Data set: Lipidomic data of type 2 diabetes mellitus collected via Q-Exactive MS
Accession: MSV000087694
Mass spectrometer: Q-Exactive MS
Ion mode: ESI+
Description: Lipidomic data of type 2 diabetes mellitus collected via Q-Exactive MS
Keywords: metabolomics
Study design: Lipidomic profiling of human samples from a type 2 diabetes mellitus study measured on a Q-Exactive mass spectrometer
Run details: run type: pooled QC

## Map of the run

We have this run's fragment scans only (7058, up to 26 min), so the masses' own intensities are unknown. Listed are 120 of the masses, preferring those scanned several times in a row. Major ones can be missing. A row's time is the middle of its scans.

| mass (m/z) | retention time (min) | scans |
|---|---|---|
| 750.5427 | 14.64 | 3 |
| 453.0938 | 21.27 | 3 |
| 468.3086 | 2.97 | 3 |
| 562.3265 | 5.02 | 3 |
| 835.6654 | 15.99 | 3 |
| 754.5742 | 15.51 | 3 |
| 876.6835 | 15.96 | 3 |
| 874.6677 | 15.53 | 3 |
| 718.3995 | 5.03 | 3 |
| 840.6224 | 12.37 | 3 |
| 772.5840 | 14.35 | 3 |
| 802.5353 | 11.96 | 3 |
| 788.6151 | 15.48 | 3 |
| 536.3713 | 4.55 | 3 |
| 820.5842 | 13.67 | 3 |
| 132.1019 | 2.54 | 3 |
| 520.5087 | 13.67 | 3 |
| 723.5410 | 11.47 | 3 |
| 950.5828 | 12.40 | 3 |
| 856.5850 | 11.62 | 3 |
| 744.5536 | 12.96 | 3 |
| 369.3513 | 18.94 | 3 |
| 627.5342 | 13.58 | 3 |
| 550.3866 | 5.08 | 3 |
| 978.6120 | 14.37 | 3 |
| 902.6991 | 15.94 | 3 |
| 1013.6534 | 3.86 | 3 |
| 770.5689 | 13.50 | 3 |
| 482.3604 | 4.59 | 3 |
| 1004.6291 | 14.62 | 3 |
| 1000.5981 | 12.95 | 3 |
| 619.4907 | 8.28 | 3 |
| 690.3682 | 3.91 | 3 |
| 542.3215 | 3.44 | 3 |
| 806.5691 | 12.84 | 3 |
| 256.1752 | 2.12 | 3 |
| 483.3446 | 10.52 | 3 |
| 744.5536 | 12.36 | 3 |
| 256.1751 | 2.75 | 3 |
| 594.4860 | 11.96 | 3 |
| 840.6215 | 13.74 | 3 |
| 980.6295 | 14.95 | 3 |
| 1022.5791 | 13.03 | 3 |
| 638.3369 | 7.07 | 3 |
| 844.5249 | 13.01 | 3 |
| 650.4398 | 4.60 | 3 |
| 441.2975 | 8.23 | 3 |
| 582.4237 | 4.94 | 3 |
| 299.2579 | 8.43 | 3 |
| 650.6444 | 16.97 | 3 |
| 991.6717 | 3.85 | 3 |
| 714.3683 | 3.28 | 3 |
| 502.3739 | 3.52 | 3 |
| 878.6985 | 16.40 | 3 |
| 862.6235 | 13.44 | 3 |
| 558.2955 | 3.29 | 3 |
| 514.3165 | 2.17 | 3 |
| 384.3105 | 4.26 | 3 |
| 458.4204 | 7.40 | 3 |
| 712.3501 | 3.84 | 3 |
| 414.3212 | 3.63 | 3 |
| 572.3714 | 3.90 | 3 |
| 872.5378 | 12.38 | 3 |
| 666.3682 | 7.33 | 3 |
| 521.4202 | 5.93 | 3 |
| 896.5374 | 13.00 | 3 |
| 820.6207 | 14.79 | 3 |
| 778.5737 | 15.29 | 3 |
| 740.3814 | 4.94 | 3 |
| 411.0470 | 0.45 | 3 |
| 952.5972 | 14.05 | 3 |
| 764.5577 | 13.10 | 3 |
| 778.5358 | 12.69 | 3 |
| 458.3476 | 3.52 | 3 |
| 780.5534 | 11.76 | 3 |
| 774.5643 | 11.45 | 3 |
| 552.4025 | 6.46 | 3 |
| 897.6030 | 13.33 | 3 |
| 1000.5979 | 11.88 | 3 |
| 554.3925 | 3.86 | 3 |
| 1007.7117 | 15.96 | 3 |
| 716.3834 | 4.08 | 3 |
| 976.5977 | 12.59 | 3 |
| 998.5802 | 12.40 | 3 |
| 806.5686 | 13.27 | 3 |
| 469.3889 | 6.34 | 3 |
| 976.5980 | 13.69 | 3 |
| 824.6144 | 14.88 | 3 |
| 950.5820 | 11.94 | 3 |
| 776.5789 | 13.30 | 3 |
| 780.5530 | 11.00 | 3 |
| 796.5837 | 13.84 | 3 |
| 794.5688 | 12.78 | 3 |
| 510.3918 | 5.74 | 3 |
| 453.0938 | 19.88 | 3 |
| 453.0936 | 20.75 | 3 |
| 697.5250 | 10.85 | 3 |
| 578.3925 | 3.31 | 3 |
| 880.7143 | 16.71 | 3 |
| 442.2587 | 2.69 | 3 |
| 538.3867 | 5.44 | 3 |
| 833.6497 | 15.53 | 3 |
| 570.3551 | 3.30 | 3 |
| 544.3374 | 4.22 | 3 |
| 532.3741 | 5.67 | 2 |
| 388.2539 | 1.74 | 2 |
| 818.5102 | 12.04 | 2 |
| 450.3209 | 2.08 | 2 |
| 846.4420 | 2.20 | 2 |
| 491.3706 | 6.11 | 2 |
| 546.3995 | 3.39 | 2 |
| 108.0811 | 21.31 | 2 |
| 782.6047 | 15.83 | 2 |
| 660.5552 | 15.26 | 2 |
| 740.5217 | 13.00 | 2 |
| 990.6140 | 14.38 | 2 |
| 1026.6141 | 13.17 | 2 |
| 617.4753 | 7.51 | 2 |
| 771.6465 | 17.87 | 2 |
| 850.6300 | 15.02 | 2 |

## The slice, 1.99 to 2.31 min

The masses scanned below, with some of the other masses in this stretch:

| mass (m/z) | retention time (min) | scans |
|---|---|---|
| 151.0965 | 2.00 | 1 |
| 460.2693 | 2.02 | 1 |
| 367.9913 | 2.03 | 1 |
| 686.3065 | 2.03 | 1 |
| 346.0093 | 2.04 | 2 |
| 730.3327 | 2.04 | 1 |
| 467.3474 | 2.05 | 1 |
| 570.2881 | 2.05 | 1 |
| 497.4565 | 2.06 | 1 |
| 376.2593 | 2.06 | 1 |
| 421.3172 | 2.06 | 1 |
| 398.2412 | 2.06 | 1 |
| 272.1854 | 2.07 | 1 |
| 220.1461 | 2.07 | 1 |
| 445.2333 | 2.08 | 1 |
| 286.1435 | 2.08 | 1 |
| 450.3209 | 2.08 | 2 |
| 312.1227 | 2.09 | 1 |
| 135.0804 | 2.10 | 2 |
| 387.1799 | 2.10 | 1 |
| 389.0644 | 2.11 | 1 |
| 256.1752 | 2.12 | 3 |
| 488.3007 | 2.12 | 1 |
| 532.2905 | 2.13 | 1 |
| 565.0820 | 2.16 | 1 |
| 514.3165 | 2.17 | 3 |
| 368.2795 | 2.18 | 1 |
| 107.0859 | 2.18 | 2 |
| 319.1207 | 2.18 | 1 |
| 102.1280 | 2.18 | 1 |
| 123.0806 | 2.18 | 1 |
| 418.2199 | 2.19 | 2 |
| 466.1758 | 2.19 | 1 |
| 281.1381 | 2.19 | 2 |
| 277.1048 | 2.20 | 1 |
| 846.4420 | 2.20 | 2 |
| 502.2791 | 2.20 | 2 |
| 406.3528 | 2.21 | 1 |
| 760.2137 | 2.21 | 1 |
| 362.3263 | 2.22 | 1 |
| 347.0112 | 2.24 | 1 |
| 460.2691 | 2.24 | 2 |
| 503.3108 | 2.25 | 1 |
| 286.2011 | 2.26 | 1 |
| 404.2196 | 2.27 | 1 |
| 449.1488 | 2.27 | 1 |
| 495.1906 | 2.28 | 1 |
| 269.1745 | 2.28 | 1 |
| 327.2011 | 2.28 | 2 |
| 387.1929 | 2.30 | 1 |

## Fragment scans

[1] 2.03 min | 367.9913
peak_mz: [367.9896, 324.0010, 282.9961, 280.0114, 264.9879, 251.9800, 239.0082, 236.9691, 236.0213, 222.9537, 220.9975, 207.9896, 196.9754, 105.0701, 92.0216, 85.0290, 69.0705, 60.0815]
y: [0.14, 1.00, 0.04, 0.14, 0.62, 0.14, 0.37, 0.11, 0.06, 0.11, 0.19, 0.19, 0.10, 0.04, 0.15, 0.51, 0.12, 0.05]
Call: Reads as iron adduct ion (FeC9H14NO11+).

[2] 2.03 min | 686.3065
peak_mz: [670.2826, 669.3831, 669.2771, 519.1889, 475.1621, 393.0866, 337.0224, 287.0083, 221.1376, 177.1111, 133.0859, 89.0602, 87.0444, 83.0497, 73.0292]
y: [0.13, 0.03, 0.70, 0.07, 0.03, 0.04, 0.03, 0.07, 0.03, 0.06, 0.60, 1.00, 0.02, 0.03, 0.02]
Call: Small ions: 133.0859 C6H13O3+, 89.0602 C4H9O2+. Often a marker: 133.0859 (polyethylene glycol unit), 89.0602 (polyethylene glycol unit); isomers are possible. Formula: undetermined. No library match.

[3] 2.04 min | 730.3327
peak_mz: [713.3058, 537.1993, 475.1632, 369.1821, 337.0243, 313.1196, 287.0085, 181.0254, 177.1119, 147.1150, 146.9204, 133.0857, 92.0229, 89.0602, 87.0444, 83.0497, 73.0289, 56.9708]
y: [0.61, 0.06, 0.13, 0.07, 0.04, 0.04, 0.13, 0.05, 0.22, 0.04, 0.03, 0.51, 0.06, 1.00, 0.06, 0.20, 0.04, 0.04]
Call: Small ions: 89.0602 C4H9O2+, 87.0444 C4H7O2+, 83.0497 C5H7O+. Often a marker: 89.0602 (polyethylene glycol unit); isomers are possible. Formula: undetermined. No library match.

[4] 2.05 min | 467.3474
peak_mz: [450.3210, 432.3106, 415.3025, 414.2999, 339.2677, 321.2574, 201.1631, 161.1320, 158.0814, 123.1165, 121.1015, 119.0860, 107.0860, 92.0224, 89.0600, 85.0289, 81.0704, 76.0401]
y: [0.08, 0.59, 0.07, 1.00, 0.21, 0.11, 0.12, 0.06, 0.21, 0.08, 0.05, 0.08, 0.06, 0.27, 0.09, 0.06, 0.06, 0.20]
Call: Ion formula C26H47N2O5+; adduct and structure open.

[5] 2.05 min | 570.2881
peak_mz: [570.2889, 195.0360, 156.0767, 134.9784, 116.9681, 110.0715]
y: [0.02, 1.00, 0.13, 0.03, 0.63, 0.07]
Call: Small ions: 156.0767 C6H10N3O2+, 110.0715 C5H8N3+. Formula: undetermined. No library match.

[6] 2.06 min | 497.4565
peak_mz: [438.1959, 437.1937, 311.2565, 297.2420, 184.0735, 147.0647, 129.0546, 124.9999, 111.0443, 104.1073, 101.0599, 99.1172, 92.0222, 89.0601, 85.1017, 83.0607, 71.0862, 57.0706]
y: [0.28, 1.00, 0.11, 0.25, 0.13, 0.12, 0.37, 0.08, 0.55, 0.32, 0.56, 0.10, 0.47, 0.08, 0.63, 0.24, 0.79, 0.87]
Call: Ion formula C31H61O4+; adduct and structure open. Likely class: Fatty Acyls.
Assigned peaks: 57.0706 = C4H9+ | 71.0862 = C5H11+ | 85.1017 = C6H13+ | 99.1172 = C7H15+ | 101.0599 = C5H9O2+ | 111.0443 = C6H7O2+ | 129.0546 = C6H9O3+ | 147.0647 = C6H11O4+

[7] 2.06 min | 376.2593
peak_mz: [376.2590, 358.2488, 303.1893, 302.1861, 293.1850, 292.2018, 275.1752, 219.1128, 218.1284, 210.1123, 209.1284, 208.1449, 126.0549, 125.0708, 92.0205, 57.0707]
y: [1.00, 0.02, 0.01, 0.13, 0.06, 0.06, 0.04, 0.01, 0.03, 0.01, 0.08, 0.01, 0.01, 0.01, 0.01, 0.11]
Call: Ion formula C21H34N3O3+; adduct and structure open. Likely class: Benzene and substituted derivatives.
Assigned peaks: 57.0707 = C4H9+ | 125.0708 = C6H9N2O+ | 126.0549 = C6H8NO2+ | 208.1449 = C11H18N3O+ | 209.1284 = C11H17N2O2+ | 210.1123 = C11H16NO3+ | 218.1284 = C12H16N3O+ | 219.1128 = C12H15N2O2+ | 275.1752 = C16H23N2O2+ | 358.2488 = C21H32N3O2+ | 376.2590 = C21H34N3O3+ (precursor)

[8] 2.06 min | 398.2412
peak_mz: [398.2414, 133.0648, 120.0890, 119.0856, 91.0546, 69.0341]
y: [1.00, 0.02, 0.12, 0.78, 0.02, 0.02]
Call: [M+Na]+ of C21H33N3O3, probably CC(C)(C)C(=O)Nc1cc(NC(=O)C(C)(C)C)cc(NC(=O)C(C)(C)C)c1. Likely class: Benzene and substituted derivatives. Another ion of the same compound would help confirm this.
Assigned peaks: 119.0856 = C9H11+ | 398.2414 = C21H33N3NaO3+ (precursor)

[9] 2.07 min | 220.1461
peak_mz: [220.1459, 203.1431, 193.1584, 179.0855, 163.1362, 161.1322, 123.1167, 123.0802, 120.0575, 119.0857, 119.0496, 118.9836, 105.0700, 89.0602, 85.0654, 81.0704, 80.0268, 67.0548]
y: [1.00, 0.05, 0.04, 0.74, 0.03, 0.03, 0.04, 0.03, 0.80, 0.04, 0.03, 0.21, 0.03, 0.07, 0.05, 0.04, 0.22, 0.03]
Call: Best ion formula, uncertain: C11H23ClNO+. This spectrum alone may not be enough to confirm it.
Chance of each structure for C11H22ClNO [M+H]+: CC1(C)CC(O)CC(C)(C)N1CCCl (in silico), p=11% | not listed, p=89%
Assigned peaks: 80.0268 = C2H7ClN+ | 81.0704 = C6H9+ | 85.0654 = C5H9O+ | 120.0575 = C5H11ClN+ | 123.1167 = C9H15+ | 220.1459 = C11H23ClNO+ (precursor)

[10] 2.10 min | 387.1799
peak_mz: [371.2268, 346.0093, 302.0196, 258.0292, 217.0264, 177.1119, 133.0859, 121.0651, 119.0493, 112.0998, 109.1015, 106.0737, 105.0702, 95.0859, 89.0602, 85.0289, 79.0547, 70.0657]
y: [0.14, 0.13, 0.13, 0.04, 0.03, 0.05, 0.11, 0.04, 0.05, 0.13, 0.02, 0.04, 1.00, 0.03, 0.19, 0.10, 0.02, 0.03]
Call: Likely formula C22H26O6 ([M+H]+, ion C22H27O6+).
Chance of each structure for C22H26O6 [M+H]+: Cc1ccc(C2OC3COC(c4ccc(C)cc4)OC3C(C(O)CO)O2)cc1, p=45% | CC1(c2ccccc2)OC2COC(C)(c3ccccc3)OC2C(C(O)CO)O1, p=6% | Cc1ccc(COC2OC3COC(c4ccc(C)cc4)OC3C(O)C2O)cc1, p=6% | Cc1ccc(C2OCC(C3OC(c4ccc(C)cc4)OC3C(O)CO)O2)cc1, p=5% | Tofogliflozin, CCc1ccc(Cc2ccc3c(c2)C2(OC3)OC(CO)C(O)C(O)C2O)cc1, p=4% | not listed, p=34%
Assigned peaks: 85.0289 = C4H5O2+ | 105.0702 = C8H9+ | 119.0493 = C8H7O+

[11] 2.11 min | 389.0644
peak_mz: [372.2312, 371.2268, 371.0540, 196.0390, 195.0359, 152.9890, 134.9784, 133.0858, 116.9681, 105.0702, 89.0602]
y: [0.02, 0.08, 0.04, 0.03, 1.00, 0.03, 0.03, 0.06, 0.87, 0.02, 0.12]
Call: Possibly a dimer of the ion at 195.0359. Small ions: 133.0858 C6H13O3+, 89.0602 C4H9O2+. Formula: undetermined. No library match.

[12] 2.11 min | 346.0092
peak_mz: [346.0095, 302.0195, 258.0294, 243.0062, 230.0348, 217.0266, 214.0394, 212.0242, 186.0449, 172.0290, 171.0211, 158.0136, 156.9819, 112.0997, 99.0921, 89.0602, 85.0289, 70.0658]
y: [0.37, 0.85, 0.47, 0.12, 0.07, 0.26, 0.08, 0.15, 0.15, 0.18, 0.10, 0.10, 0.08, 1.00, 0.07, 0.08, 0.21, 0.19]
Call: Mass differences fit CO2 to 302.0195. Small ions: 99.0921 C5H11N2+, 89.0602 C4H9O2+, 85.0289 C4H5O2+, 70.0658 C4H8N+. Often a marker: 70.0658 (proline immonium); isomers are possible. Formula: undetermined. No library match.

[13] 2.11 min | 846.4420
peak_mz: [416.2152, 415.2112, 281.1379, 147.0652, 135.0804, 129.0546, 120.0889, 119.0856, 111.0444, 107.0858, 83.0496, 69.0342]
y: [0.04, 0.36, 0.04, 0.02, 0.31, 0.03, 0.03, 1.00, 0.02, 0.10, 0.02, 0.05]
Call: Likely formula C24H30O6 ([2M+NH4]+, ion C48H64NO12+). Another ion of the same compound would help confirm this.
Assigned peaks: 69.0342 = C4H5O+ | 107.0858 = C8H11+ | 119.0856 = C9H11+ | 135.0804 = C9H11O+

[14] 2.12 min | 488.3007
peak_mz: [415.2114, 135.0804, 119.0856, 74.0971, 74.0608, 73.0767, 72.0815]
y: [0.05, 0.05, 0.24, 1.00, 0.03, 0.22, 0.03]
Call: Small ions: 135.0804 C9H11O+, 119.0856 C9H11+, 74.0971 C4H12N+, 73.0767 C3H9N2+. Formula: undetermined. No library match.

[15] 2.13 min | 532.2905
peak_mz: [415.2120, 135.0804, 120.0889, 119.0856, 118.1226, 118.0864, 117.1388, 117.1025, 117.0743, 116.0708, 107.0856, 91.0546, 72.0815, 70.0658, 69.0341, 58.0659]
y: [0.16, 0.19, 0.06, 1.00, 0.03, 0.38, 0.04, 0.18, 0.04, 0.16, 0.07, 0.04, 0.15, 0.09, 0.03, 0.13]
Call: Ranked ion formulas (unconfirmed): C29H42NO8+, score 0.64. If C29H42NO8+: assigned product ions: 415.2120 C24H31O6+, 135.0804 C9H11O+, 119.0856 C9H11+, 107.0856 C8H11+, 91.0546 C7H7+. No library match.

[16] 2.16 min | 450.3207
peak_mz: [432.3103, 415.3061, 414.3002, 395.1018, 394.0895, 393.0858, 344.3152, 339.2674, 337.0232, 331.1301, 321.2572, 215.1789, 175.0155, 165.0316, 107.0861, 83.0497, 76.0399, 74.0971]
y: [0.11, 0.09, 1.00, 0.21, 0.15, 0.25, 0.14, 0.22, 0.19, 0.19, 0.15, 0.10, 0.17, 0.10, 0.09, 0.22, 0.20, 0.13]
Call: Likely formula C26H43NO5 ([M+H]+, ion C26H44NO5+).

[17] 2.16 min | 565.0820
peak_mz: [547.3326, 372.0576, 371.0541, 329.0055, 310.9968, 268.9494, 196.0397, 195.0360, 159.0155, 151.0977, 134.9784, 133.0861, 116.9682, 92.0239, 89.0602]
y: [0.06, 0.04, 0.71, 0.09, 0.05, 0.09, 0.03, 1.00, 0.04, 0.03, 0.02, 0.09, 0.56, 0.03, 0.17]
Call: Small ions: 133.0861 C6H13O3+, 89.0602 C4H9O2+. Often a marker: 89.0602 (polyethylene glycol unit); isomers are possible. Formula: undetermined. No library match.

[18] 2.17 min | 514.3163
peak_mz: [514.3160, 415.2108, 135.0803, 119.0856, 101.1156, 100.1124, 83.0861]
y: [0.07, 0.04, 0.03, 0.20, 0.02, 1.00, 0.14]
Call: Best ion formula, uncertain: C30H44NO6+.
Assigned peaks: 83.0861 = C6H11+ | 100.1124 = C6H14N+ | 119.0856 = C9H11+ | 514.3160 = C30H44NO6+ (precursor)

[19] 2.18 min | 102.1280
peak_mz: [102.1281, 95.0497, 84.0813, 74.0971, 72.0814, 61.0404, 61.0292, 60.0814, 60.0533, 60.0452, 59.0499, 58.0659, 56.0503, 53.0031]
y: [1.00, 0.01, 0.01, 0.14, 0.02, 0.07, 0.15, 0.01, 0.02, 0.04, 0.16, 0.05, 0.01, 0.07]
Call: Best ion formula, uncertain: C6H16N+.

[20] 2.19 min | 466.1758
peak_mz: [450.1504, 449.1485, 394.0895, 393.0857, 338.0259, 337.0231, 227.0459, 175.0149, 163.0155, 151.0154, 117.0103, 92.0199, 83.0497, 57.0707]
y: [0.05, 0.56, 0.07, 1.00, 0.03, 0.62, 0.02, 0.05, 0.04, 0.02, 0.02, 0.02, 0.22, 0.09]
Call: Small ions: 83.0497 C5H7O+. Formula: undetermined. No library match.

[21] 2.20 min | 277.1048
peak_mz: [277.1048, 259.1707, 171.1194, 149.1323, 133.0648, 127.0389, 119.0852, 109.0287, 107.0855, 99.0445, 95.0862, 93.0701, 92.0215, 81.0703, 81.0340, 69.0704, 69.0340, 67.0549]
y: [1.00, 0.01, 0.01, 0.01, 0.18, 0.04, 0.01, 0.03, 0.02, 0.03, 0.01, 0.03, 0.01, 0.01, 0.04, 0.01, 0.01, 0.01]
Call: [M+K]+ of C10H22O6, probably pentaethylene glycol, OCCOCCOCCOCCOCCO. Likely class: Organooxygen compounds. Another ion of the same compound would help confirm this.
Assigned peaks: 67.0549 = C5H7+ | 69.0340 = C4H5O+ | 69.0704 = C5H9+ | 81.0340 = C5H5O+ | 81.0703 = C6H9+ | 93.0701 = C7H9+ | 95.0862 = C7H11+ | 99.0445 = C5H7O2+ | 107.0855 = C8H11+ | 109.0287 = C6H5O2+ | 119.0852 = C9H11+ | 127.0389 = C6H7O3+ | 133.0648 = C9H9O+ | 277.1048 = C10H22KO6+ (precursor)

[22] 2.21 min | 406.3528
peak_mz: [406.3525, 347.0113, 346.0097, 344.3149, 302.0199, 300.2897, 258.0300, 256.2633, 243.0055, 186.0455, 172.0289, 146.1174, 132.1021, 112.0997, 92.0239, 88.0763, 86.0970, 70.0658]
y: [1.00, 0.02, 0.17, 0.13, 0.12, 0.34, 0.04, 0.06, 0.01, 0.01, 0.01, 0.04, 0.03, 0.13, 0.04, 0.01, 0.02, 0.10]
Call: Likely CCCCCCCCCCCCN(CCOCCO)CCOCCOCCO or a close isomer (C22H47NO5, [M+H]+).

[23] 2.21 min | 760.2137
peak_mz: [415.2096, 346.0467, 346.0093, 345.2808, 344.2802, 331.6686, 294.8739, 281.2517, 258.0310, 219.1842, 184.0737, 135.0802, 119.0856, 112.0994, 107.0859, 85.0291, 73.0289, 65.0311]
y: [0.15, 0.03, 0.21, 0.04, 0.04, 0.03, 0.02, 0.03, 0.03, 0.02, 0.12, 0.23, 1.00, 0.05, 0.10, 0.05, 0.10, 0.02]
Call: Small ions: 119.0856 C9H11+, 107.0859 C8H11+, 85.0291 C4H5O2+, 73.0289 C3H5O2+. Formula: undetermined. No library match.

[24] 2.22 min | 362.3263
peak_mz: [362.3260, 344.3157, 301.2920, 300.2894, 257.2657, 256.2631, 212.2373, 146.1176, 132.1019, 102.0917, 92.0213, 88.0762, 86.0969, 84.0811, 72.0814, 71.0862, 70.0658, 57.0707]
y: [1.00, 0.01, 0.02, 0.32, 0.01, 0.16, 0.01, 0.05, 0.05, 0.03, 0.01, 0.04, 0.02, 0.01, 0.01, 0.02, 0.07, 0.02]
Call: Ion formula C20H44NO4+; adduct and structure open.

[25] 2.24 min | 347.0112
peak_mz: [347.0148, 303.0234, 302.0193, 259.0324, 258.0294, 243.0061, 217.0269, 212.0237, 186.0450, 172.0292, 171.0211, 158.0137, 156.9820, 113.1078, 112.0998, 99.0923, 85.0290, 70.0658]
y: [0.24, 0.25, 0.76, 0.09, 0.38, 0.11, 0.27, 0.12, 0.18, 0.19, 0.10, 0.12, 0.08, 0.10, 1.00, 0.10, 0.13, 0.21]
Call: Reads as iron adduct ion (FeC11H17NO6S+).

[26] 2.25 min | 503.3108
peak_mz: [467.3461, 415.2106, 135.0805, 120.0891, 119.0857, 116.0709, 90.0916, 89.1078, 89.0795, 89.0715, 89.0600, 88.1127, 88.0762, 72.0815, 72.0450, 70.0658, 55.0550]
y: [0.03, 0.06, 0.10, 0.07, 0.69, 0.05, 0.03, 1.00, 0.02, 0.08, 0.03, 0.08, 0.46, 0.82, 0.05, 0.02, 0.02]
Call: Small ions: 135.0805 C9H11O+, 119.0857 C9H11+, 116.0709 C5H10NO2+, 89.1078 C4H13N2+, 89.0715 C3H9N2O+, 88.1127 C5H14N+, 88.0762 C4H10NO+, 72.0815 C4H10N+, 72.0450 C3H6NO+. Ranked ion formulas (unconfirmed): C28H43N2O6+, score 0.48. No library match.

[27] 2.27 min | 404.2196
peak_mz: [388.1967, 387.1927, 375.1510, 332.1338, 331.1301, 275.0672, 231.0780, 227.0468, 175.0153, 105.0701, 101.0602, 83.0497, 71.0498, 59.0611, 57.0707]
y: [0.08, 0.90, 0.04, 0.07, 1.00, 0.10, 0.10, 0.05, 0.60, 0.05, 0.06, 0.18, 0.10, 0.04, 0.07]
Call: Likely metal adduct ion.

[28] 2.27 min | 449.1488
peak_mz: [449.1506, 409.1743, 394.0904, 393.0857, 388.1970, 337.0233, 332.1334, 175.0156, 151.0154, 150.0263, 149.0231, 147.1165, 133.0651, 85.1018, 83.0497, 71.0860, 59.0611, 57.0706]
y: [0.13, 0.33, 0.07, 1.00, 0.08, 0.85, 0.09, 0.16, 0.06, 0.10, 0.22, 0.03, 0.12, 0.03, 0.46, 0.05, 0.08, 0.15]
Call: Best ion formula, uncertain: C19H31O8P2+.

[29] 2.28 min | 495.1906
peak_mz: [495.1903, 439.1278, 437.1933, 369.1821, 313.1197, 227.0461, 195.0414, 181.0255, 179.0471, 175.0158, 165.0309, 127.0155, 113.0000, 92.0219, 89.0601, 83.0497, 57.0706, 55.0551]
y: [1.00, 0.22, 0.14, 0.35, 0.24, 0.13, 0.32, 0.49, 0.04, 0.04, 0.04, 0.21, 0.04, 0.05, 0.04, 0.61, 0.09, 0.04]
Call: Small ions: 89.0601 C4H9O2+, 83.0497 C5H7O+. Formula: undetermined. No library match.

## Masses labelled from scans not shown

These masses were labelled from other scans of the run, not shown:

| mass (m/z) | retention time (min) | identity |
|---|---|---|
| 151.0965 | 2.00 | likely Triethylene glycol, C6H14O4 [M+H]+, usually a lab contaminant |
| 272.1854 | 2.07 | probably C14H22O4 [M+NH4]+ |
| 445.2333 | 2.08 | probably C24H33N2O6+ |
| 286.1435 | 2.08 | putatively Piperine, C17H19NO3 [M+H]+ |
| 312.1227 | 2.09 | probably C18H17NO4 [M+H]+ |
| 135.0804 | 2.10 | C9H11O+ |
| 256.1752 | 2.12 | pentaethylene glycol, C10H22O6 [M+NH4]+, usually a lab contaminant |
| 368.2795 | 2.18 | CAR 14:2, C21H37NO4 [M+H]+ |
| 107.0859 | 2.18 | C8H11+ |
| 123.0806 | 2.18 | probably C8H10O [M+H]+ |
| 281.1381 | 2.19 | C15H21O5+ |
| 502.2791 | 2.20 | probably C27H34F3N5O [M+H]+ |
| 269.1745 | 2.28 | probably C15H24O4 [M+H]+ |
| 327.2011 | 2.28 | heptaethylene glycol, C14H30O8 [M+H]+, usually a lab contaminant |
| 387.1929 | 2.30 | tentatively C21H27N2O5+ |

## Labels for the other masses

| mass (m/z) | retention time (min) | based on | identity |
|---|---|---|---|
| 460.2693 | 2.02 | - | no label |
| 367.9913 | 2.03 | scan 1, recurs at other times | probably an iron adduct ion (perhaps background, or a peak's tail) |
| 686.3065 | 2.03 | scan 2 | no label |
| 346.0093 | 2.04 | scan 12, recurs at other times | no label (perhaps background, or a peak's tail) |
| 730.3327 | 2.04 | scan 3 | no label |
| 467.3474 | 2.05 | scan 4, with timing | probably [M+NH4]+ of the molecule that gives 450.3209 (C26H43NO5) |
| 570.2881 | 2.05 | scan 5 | no label |
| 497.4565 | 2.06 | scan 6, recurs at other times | C31H61O4+ (perhaps background, or a peak's tail) |
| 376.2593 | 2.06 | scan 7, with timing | probably [M+H]+ of the molecule that gives 398.2412 (C21H33N3O3), usually a lab contaminant |
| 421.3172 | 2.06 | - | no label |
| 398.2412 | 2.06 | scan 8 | likely CC(C)(C)C(=O)Nc1cc(NC(=O)C(C)(C)C)cc(NC(=O)C(C)(C)C)c1, C21H33N3O3 [M+Na]+, usually a lab contaminant |
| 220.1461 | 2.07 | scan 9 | tentatively C11H23ClNO+ |
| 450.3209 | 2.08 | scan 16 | probably C26H43NO5 [M+H]+ |
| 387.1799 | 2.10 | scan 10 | probably C22H26O6 [M+H]+ |
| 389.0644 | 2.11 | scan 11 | no label |
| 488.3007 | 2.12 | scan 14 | no label |
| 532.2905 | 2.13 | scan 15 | no label |
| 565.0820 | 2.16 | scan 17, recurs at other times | no label (perhaps background, or a peak's tail) |
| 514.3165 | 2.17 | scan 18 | tentatively C30H44NO6+ |
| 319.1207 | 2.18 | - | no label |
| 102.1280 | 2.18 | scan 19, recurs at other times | tentatively C6H16N+ (perhaps background, or a peak's tail) |
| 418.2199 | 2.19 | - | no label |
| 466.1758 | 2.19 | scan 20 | no label |
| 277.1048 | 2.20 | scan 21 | likely pentaethylene glycol, C10H22O6 [M+K]+, usually a lab contaminant |
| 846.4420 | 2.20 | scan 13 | probably C24H30O6 [2M+NH4]+ |
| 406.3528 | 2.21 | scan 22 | likely CCCCCCCCCCCCN(CCOCCO)CCOCCOCCO or an isomer, C22H47NO5 [M+H]+, usually a lab contaminant |
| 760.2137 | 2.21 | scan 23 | no label |
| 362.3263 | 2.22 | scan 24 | probably C20H44NO4+ |
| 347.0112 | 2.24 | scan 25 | probably an iron adduct ion |
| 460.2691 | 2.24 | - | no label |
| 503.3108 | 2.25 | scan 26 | no label |
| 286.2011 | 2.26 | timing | probably [M+NH4]+ of the molecule that gives 269.1745 (C15H24O4) |
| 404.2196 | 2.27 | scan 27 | probably a metal adduct ion |
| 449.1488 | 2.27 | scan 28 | tentatively C19H31O8P2+ |
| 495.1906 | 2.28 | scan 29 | no label |

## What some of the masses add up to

- At 2.06 min, 2 masses probably come from one molecule, likely CC(C)(C)C(=O)Nc1cc(NC(=O)C(C)(C)C)cc(NC(=O)C(C)(C)C)c1 (C21H33N3O3), usually a lab contaminant: 398.2412 [M+Na]+ and 376.2593 [M+H]+.
- At 2.08 min, 2 masses probably come from one molecule, C26H43NO5: 450.3209 [M+H]+ and 467.3474 [M+NH4]+.
- At 2.28 min, 2 masses probably come from one molecule, C15H24O4: 269.1745 [M+H]+ and 286.2011 [M+NH4]+.